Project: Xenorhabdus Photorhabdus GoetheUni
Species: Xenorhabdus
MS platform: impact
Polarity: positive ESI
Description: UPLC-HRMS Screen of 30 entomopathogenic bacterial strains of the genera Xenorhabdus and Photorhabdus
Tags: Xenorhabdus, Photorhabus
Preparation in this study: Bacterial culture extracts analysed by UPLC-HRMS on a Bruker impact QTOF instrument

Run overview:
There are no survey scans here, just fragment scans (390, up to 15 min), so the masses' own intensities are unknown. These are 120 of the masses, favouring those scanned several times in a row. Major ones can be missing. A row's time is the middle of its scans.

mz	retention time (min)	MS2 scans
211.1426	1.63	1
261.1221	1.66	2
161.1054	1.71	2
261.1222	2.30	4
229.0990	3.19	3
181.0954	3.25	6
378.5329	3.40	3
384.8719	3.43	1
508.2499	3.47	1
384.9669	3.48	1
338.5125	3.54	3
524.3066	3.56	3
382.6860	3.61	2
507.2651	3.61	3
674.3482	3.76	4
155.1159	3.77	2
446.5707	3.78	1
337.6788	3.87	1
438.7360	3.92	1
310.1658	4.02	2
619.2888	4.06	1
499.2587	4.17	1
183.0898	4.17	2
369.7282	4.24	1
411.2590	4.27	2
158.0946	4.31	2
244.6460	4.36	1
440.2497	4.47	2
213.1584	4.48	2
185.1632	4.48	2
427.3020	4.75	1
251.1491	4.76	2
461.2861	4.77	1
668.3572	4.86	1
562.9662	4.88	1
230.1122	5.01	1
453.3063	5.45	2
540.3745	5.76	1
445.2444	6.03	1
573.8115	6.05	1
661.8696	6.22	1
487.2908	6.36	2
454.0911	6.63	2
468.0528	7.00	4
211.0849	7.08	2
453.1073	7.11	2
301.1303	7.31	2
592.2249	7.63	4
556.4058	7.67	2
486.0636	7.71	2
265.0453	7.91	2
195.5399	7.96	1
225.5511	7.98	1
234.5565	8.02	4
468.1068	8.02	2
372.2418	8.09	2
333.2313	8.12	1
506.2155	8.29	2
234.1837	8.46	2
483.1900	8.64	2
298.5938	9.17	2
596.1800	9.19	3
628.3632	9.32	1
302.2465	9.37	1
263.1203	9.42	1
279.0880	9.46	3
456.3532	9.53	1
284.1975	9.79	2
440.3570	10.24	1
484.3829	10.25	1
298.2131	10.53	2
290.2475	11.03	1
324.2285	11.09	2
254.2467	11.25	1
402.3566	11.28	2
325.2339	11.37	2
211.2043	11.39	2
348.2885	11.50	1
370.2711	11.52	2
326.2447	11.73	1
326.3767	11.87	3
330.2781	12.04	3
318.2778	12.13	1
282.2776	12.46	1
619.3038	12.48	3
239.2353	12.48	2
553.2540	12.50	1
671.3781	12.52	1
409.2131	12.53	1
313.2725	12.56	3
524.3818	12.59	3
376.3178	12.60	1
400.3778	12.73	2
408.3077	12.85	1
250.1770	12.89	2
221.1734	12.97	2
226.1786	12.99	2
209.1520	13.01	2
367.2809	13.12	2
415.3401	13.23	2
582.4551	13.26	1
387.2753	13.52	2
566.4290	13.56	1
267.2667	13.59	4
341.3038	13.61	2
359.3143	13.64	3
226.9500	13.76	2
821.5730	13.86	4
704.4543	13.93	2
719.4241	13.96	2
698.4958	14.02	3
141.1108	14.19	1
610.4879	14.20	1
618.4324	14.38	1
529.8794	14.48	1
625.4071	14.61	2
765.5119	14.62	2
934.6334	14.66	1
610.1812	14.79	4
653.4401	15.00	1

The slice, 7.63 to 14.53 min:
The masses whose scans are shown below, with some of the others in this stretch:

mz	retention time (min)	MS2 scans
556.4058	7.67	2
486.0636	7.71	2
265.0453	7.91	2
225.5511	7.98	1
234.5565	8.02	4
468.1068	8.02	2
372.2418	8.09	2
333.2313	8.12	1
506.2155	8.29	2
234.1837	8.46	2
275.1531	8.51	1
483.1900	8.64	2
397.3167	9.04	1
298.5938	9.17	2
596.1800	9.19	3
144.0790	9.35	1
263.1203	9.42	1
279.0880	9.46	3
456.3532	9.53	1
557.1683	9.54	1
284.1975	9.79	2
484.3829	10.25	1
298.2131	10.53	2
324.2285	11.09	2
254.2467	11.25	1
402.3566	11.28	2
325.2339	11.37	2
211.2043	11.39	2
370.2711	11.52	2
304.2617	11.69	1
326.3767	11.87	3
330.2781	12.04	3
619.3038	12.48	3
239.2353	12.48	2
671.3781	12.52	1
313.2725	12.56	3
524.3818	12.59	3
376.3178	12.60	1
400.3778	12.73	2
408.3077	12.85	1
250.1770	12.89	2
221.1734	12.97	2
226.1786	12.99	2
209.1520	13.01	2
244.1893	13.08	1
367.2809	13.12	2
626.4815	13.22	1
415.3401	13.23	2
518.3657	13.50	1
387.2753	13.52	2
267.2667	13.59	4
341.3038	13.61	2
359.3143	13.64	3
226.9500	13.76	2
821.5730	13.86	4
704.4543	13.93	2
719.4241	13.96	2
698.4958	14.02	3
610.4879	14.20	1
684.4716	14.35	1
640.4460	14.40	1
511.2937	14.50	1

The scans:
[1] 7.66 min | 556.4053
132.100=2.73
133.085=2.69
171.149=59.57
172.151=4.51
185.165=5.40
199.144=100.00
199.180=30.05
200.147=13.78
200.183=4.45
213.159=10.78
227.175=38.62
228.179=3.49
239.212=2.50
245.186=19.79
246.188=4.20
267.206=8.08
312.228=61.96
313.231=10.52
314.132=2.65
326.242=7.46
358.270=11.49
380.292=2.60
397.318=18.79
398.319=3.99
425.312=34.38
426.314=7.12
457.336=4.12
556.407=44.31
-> Tentatively CCC(C)C(NC(=O)C(CC(C)C)NC(=O)C(NC(=O)C(N)C(C)C)C(C)C)C(=O)NC(CC(C)C)C(=O)O or a related isomer (C28H53N5O6, [M+H]+). Likely class: Carboxylic acids and derivatives.
Assigned peaks:
171.149 C9H19N2O+
185.165 C10H21N2O+
199.180 C11H23N2O+
213.159 C11H21N2O2+
312.228 C16H30N3O3+
326.242 C17H32N3O3+
358.270 C18H36N3O4+ (loss of C10H18N2O2)
457.336 C23H45N4O5+ (loss of C5H9NO)
556.407 C28H54N5O6+ (precursor)

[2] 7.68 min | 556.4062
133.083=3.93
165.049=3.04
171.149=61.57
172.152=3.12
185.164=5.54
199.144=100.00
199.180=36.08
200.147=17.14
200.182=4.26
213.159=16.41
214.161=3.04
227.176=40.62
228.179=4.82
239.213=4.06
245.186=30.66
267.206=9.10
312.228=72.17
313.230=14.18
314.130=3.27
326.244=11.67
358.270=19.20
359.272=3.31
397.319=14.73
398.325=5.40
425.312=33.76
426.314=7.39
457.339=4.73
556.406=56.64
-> Tentatively CCC(C)C(NC(=O)C(CC(C)C)NC(=O)C(NC(=O)C(N)C(C)C)C(C)C)C(=O)NC(CC(C)C)C(=O)O or a related isomer (C28H53N5O6, [M+H]+).
Assigned peaks:
171.149 C9H19N2O+
185.164 C10H21N2O+
199.144 C10H19N2O2+
199.180 C11H23N2O+
312.228 C16H30N3O3+
326.244 C17H32N3O3+
358.270 C18H36N3O4+ (loss of C10H18N2O2)
397.319 C26H41N2O+
556.406 C28H54N5O6+ (precursor)

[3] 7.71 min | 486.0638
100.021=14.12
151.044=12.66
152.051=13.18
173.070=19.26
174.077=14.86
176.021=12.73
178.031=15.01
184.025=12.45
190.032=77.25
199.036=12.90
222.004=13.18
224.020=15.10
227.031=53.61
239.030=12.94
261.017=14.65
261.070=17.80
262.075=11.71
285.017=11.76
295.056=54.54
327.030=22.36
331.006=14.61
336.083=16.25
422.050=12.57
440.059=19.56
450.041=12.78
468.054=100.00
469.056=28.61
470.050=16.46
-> Putatively Photoxenobactin C (C19H23N3O4S4, [M+H]+): CC1(NC(=O)CC(O)C2CSC(C3CSC(c4ccccc4O)=N3)N2)CSSC1=O Regioisomers cannot be ruled out by MS2.

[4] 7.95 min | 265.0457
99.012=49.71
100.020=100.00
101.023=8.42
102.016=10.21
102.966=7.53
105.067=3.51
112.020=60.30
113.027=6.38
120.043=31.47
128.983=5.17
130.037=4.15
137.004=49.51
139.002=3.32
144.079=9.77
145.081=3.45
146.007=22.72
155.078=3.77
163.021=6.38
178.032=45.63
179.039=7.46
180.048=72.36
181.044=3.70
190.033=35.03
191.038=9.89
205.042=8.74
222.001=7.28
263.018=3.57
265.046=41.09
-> Likely formula C12H12N2OS2 ([M+H]+, ion C12H13N2OS2+).
Assigned peaks:
100.020 C4H6NS+ (loss of C8H7NOS)
102.966 C3H3S2+ (loss of C9H10N2O)
112.020 C5H6NS+ (loss of C7H7NOS)
120.043 C7H6NO+ (loss of C5H7NS2)
128.983 C5H5S2+ (loss of C7H8N2O)
137.004 C7H5OS+ (loss of C5H8N2S)
144.079 C10H10N+ (loss of C2H3NOS2)
146.007 C5H8NS2+ (loss of C7H5NO)
178.032 C9H8NOS+ (loss of C3H5NS)
180.048 C9H10NOS+ (loss of C3H3NS)
205.042 C10H9N2OS+ (loss of C2H4S)
222.001 C10H8NOS2+ (loss of C2H5N)
265.046 C12H13N2OS2+ (precursor)
Candidates for C12H12N2OS2 [M+H]+, with the chance of each:
Oc1ccccc1C1=NC(C2N=CCS2)CS1 (in silico): 15%
other: 85%

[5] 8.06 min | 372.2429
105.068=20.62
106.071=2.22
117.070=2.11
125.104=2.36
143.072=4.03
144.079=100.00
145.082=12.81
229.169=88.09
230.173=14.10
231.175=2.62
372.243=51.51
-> Best ion formula, uncertain: C25H30N3+.
Assigned peaks:
105.068 C8H9+
144.079 C10H10N+
229.169 C15H21N2+ (loss of C10H9N)
372.243 C25H30N3+ (precursor)

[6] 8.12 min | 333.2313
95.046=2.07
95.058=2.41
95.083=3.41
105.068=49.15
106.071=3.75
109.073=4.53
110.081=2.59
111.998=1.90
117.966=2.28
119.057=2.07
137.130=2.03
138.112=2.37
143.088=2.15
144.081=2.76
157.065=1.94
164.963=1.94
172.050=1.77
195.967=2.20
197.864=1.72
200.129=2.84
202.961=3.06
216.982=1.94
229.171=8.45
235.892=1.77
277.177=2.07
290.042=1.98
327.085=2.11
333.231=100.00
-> Best ion formula, uncertain: C23H29N2+.
Assigned peaks:
95.058 C5H7N2+
95.083 C7H11+
105.068 C8H9+
109.073 C6H9N2+
137.130 C10H17+ (loss of C13H12N2)
333.231 C23H29N2+ (precursor)

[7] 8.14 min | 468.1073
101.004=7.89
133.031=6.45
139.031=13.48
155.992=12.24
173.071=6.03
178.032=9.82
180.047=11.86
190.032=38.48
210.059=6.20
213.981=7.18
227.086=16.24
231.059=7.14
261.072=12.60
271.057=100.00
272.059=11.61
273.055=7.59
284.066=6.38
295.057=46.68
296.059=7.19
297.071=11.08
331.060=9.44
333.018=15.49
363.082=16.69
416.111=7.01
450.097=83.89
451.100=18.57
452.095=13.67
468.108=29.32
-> Best ion formula, uncertain: C20H26N3O4S3+.
Assigned peaks:
101.004 C4H5OS+
133.031 C5H9O2S+
139.031 C6H7N2S+
155.992 C6H6NS2+
180.047 C9H10NOS+
210.059 C7H16NO2S2+
284.066 C11H14N3O4S+ (loss of C9H12S2)
333.018 C15H13N2OS3+ (loss of C5H13NO3)
450.097 C20H24N3O3S3+ (loss of H2O)
468.108 C20H26N3O4S3+ (precursor)
Candidates for C20H25N3O4S3 [M+H]+, with the chance of each:
COC(=O)C1(C)CSC(CC(O)C2CSC(C3CSC(c4ccccc4O)=N3)N2)=N1 (in silico): 11%
other: 89%

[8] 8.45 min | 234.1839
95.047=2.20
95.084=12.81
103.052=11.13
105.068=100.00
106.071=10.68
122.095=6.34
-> The ion is C15H24NO+.
Assigned peaks:
95.084 C7H11+ (loss of C8H13NO)
103.052 C8H7+ (loss of C7H17NO)
105.068 C8H9+ (loss of C7H15NO)
122.095 C8H12N+ (loss of C7H12O)

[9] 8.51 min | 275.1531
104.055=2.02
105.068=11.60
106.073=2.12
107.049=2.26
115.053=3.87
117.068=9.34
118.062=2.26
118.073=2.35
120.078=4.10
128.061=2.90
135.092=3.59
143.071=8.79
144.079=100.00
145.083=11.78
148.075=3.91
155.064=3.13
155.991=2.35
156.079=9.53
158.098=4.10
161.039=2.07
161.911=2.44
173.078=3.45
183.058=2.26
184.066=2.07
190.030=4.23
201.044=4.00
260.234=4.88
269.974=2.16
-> Likely formula C19H18N2 ([M+H]+, ion C19H19N2+).
Assigned peaks:
105.068 C8H9+ (loss of C11H10N2)
117.068 C9H9+ (loss of C10H10N2)
120.078 C8H10N+ (loss of C11H9N)
144.079 C10H10N+ (loss of C9H9N)
156.079 C11H10N+ (loss of C8H9N)

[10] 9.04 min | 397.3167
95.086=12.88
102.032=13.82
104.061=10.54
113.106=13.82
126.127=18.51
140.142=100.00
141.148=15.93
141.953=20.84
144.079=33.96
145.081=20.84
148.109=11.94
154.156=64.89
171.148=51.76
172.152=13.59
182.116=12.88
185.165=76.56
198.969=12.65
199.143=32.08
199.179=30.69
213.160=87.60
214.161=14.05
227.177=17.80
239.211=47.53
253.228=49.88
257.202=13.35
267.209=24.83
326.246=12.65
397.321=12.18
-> Small ions: 154.156 C10H20N+, 140.142 C9H18N+, 126.127 C8H16N+, 113.106 C6H13N2+, 95.086 C7H11+. Ranked ion formulas (unconfirmed): C26H41N2O+, score 0.09. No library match.

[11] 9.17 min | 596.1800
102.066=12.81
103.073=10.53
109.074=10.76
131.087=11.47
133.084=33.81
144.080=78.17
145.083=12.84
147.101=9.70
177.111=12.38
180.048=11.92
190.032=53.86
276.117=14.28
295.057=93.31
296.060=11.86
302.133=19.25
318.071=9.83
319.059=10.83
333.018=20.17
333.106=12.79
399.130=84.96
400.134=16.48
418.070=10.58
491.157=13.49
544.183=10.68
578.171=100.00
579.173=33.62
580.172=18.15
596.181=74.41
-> Neutral losses: H2O to 578.171. Ranked ion formulas (unconfirmed): C36H26N3O6+, score 0.24. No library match.

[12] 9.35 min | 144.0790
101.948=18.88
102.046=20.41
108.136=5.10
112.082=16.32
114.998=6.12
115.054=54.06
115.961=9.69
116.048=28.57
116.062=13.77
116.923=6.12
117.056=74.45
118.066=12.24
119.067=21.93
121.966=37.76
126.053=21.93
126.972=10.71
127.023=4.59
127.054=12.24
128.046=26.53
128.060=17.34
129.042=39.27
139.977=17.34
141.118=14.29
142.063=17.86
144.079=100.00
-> Best ion formula, uncertain: C10H10N+.

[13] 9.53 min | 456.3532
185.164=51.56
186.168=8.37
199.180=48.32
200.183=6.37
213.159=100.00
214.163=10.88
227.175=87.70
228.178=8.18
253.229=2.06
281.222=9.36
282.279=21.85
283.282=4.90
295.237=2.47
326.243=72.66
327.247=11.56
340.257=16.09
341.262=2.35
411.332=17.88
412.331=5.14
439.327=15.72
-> Likely formula C23H45N5O4 ([M+H]+, ion C23H46N5O4+).
Assigned peaks:
185.164 C10H21N2O+
199.180 C11H23N2O+
282.279 C18H36NO+ (loss of C5H10N4O3)
340.257 C18H34N3O3+ (loss of C5H12N2O)
411.332 C22H43N4O3+ (loss of CH3NO)
439.327 C23H43N4O4+ (loss of NH3)

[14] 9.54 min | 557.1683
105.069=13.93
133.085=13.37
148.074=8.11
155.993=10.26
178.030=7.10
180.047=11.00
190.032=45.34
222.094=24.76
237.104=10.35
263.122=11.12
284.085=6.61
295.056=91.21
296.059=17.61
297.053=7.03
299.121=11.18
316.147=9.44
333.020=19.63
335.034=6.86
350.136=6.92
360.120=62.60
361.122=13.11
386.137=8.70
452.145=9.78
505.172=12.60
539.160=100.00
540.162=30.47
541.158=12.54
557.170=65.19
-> Ranked ion formulas (unconfirmed): C34H25N2O6+, score 0.32. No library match.

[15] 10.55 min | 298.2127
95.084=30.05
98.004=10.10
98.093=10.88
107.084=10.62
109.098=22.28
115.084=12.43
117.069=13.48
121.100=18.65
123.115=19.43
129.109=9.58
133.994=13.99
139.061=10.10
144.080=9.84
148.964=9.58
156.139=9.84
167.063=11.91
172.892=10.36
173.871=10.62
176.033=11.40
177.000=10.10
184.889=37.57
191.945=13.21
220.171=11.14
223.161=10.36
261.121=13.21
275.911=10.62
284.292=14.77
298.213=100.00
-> Best ion formula, uncertain: C18H29NNaO+. This ion alone may not settle the call.

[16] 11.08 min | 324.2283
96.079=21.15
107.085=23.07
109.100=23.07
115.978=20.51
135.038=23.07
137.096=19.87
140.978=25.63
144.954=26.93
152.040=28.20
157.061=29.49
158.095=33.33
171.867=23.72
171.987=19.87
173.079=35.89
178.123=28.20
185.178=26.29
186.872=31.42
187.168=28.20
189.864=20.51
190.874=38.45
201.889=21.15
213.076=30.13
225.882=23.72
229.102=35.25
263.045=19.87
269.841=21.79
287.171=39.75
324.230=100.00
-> The ion is C20H31NNaO+. This ion alone may not settle the call. Much of the strong signal is not assigned to this ion.

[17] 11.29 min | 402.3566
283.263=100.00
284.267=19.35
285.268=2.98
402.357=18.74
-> [M]+ of C23H48NO4; probably 2-hexadecanoyloxyethyl-bis(2-hydroxyethyl)-methylazanium, CCCCCCCCCCCCCCCC(=O)OCC[N+](C)(CCO)CCO or a near isomer.
Assigned peaks:
283.263 C18H35O2+ (loss of C5H13NO2)
402.357 C23H48NO4+ (precursor)

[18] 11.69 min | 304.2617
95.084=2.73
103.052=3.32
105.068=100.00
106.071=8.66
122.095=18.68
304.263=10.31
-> [M+H]+ of C20H33NO; probably Phenylethylamide 303.3, CCCCCCCCCCCC(=O)NCCc1ccccc1 or a near isomer. Likely class: Fatty Acyls.
Assigned peaks:
105.068 C8H9+ (loss of C12H25NO)
122.095 C8H12N+ (loss of C12H22O)
304.263 C20H34NO+ (precursor)

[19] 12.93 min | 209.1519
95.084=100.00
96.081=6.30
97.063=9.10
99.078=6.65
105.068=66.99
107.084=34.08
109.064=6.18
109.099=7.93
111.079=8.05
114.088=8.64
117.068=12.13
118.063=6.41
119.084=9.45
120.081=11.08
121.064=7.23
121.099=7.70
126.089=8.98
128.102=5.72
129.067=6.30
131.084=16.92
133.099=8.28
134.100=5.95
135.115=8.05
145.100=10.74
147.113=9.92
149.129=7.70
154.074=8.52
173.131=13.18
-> Neutral losses: 2 H2O to 173.131. Ranked ion formulas (unconfirmed): C13H21O2+, score 0.53. If C13H21O2+: fragments: 173.131 C13H17+, 149.129 C11H17+, 145.100 C11H13+, 135.115 C10H15+, 133.099 C10H13+, 131.084 C10H11+, 129.067 C10H9+, 121.099 C9H13+, 121.064 C8H9O+, 119.084 C9H11+, 111.079 C7H11O+, 109.099 C8H13+, 109.064 C7H9O+, 107.084 C8H11+, 105.068 C8H9+, 99.078 C6H11O+, 97.063 C6H9O+, 95.084 C7H11+. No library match.

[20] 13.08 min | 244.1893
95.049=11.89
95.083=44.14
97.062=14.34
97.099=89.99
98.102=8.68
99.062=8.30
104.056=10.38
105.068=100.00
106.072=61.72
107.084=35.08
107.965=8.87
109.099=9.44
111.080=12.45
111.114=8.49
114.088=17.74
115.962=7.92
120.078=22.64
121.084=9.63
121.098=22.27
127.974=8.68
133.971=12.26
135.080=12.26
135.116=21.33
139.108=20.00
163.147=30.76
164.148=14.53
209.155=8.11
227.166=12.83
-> Best ion formula, uncertain: C13H26NO3+.
Assigned peaks:
95.049 C6H7O+
97.062 C6H9O+ (loss of C7H17NO2)
97.099 C7H13+ (loss of C6H13NO3)
105.068 C8H9+
107.084 C8H11+
109.099 C8H13+ (loss of C5H13NO3)
111.080 C7H11O+ (loss of C6H15NO2)
120.078 C8H10N+
121.098 C9H13+
135.116 C10H15+
163.147 C12H19+

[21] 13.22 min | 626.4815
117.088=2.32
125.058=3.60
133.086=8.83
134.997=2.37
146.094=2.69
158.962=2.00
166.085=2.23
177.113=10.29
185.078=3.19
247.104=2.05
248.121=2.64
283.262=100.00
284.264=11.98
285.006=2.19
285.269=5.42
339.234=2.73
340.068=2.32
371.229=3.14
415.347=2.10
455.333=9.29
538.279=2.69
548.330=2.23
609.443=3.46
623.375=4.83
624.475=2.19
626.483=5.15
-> Tentatively CCCCCCCCCCCCCCCC(=O)OCCOCCOCCOCCOCCOCCOCCOCCO or a related isomer (C32H64O10, [M+NH4]+). This scan alone may not settle the call.
Assigned peaks:
133.086 C6H13O3+
283.262 C18H35O2+
626.483 C32H68NO10+ (precursor)

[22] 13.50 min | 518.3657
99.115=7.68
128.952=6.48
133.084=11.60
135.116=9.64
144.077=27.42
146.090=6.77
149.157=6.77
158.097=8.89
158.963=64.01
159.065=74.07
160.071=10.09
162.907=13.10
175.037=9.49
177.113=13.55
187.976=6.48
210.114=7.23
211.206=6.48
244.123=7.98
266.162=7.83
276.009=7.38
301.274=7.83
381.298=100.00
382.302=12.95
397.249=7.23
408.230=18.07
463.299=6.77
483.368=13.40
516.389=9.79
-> Likely formula C27H48O8 ([M+NH4]+, ion C27H52NO8+). This scan alone may not settle the call.
Assigned peaks:
99.115 C7H15+
135.116 C10H15+
158.097 C11H12N+
159.065 C7H11O4+
175.037 C10H7O3+
211.206 C14H27O+
301.274 C18H37O3+
381.298 C23H41O4+ (loss of C4H11NO4)
Candidates for C27H48O8 [M+NH4]+, with the chance of each:
2,3-diacetyloxypropyl 12-acetyloxyoctadecanoate, CCCCCCC(CCCCCCCCCCC(=O)OCC(COC(C)=O)OC(C)=O)OC(C)=O: 20%
1,3-diacetyloxypropan-2-yl 10-acetyloxyoctadecanoate, CCCCCCCCC(CCCCCCCCC(=O)OC(COC(C)=O)COC(C)=O)OC(C)=O: 7%
CCCCCCCC(CCCCCCCCCC(=O)OCC(COC(C)=O)OC(C)=O)OC(C)=O: 6%
2,3-diacetyloxypropyl 10-acetyloxyoctadecanoate, CCCCCCCCC(CCCCCCCCC(=O)OCC(COC(C)=O)OC(C)=O)OC(C)=O: 6%
2,3-diacetyloxypropyl 9-acetyloxyoctadecanoate, CCCCCCCCCC(CCCCCCCC(=O)OCC(COC(C)=O)OC(C)=O)OC(C)=O: 4%
other: 57%

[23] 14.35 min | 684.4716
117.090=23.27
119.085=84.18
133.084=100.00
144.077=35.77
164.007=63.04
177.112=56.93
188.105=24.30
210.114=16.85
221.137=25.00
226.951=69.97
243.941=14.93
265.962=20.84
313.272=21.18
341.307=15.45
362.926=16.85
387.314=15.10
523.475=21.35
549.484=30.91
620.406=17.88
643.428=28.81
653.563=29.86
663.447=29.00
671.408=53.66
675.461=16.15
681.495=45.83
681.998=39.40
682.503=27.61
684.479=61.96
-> No confident formula. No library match.

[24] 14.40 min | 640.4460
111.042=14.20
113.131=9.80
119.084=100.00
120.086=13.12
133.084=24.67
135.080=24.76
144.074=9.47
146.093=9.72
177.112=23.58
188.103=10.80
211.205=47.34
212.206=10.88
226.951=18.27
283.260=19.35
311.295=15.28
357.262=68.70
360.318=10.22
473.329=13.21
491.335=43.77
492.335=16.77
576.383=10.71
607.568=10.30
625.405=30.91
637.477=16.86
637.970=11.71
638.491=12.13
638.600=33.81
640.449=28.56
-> Small ions: 113.131 C8H17+. No confident formula. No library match.

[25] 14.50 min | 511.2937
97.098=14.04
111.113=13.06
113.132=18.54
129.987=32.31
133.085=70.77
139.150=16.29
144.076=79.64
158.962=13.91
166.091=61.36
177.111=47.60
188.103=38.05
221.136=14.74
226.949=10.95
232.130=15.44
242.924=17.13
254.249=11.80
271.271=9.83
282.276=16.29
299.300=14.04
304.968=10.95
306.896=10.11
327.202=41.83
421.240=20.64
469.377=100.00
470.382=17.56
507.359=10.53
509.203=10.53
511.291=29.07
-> Best ion formula, uncertain: C29H45NaO4P+. This ion alone may not settle the call.

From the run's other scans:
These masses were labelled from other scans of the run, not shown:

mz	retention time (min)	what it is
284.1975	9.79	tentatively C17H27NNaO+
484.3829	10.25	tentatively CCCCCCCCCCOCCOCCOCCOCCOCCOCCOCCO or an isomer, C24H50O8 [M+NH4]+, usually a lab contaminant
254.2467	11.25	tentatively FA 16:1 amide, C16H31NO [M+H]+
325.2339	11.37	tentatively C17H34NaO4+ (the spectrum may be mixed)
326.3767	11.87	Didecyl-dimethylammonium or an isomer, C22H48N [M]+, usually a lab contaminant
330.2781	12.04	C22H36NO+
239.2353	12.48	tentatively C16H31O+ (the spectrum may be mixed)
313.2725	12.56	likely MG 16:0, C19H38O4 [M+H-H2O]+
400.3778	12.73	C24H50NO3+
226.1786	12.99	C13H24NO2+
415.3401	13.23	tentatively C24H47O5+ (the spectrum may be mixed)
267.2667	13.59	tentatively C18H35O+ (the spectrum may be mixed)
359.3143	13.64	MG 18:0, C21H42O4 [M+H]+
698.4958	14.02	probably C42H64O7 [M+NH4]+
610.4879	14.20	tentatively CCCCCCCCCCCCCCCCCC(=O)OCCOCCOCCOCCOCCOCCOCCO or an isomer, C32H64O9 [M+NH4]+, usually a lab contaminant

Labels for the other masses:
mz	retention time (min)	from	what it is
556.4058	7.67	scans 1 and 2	tentatively CCC(C)C(NC(=O)C(CC(C)C)NC(=O)C(NC(=O)C(N)C(C)C)C(C)C)C(=O)NC(CC(C)C)C(=O)O or an isomer, C28H53N5O6 [M+H]+
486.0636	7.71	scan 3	putatively Photoxenobactin C, C19H23N3O4S4 [M+H]+
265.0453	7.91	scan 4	probably C12H12N2OS2 [M+H]+
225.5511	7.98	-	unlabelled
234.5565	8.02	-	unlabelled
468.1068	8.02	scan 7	tentatively C20H26N3O4S3+
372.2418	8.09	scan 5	tentatively C25H30N3+
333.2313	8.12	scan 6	tentatively C23H29N2+
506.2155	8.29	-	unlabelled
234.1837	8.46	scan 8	C15H24NO+
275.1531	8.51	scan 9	probably C19H18N2 [M+H]+
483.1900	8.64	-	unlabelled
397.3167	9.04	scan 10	unlabelled
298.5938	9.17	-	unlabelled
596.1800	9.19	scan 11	unlabelled
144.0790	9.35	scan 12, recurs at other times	tentatively C10H10N+ (perhaps background, or a peak's tail)
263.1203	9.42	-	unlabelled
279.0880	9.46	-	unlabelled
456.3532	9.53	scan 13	probably C23H45N5O4 [M+H]+
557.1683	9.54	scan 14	unlabelled
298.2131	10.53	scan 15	tentatively C18H29NNaO+
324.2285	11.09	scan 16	probably C20H31NNaO+ (the spectrum may be mixed)
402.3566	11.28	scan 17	likely 2-hexadecanoyloxyethyl-bis(2-hydroxyethyl)-methylazanium or an isomer, C23H48NO4 [M]+, usually a lab contaminant
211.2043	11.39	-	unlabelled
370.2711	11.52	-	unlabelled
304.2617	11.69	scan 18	likely Phenylethylamide 303.3 or an isomer, C20H33NO [M+H]+
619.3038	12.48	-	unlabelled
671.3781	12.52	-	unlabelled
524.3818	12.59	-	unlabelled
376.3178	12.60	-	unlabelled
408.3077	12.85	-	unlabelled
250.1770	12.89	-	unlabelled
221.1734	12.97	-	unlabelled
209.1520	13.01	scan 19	unlabelled
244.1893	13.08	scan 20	tentatively C13H26NO3+
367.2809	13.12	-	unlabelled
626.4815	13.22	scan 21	tentatively CCCCCCCCCCCCCCCC(=O)OCCOCCOCCOCCOCCOCCOCCOCCO or an isomer, C32H64O10 [M+NH4]+, usually a lab contaminant
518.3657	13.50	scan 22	probably C27H48O8 [M+NH4]+
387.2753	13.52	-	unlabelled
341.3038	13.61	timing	probably [M+H-H2O]+ of the molecule that gives 359.3143 (MG 18:0)
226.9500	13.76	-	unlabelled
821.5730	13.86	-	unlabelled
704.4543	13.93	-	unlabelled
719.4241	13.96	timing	probably [M+K]+ of the molecule that gives 698.4958 (C42H64O7)
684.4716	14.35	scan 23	unlabelled
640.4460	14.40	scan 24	unlabelled
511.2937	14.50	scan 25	tentatively C29H45NaO4P+

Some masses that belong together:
- At 13.64 min, 2 masses probably come from one molecule, MG 18:0 (C21H42O4): 359.3143 [M+H]+ and 341.3038 [M+H-H2O]+.
- At 14.02 min, 2 masses probably come from one molecule, C42H64O7: 698.4958 [M+NH4]+ and 719.4241 [M+K]+.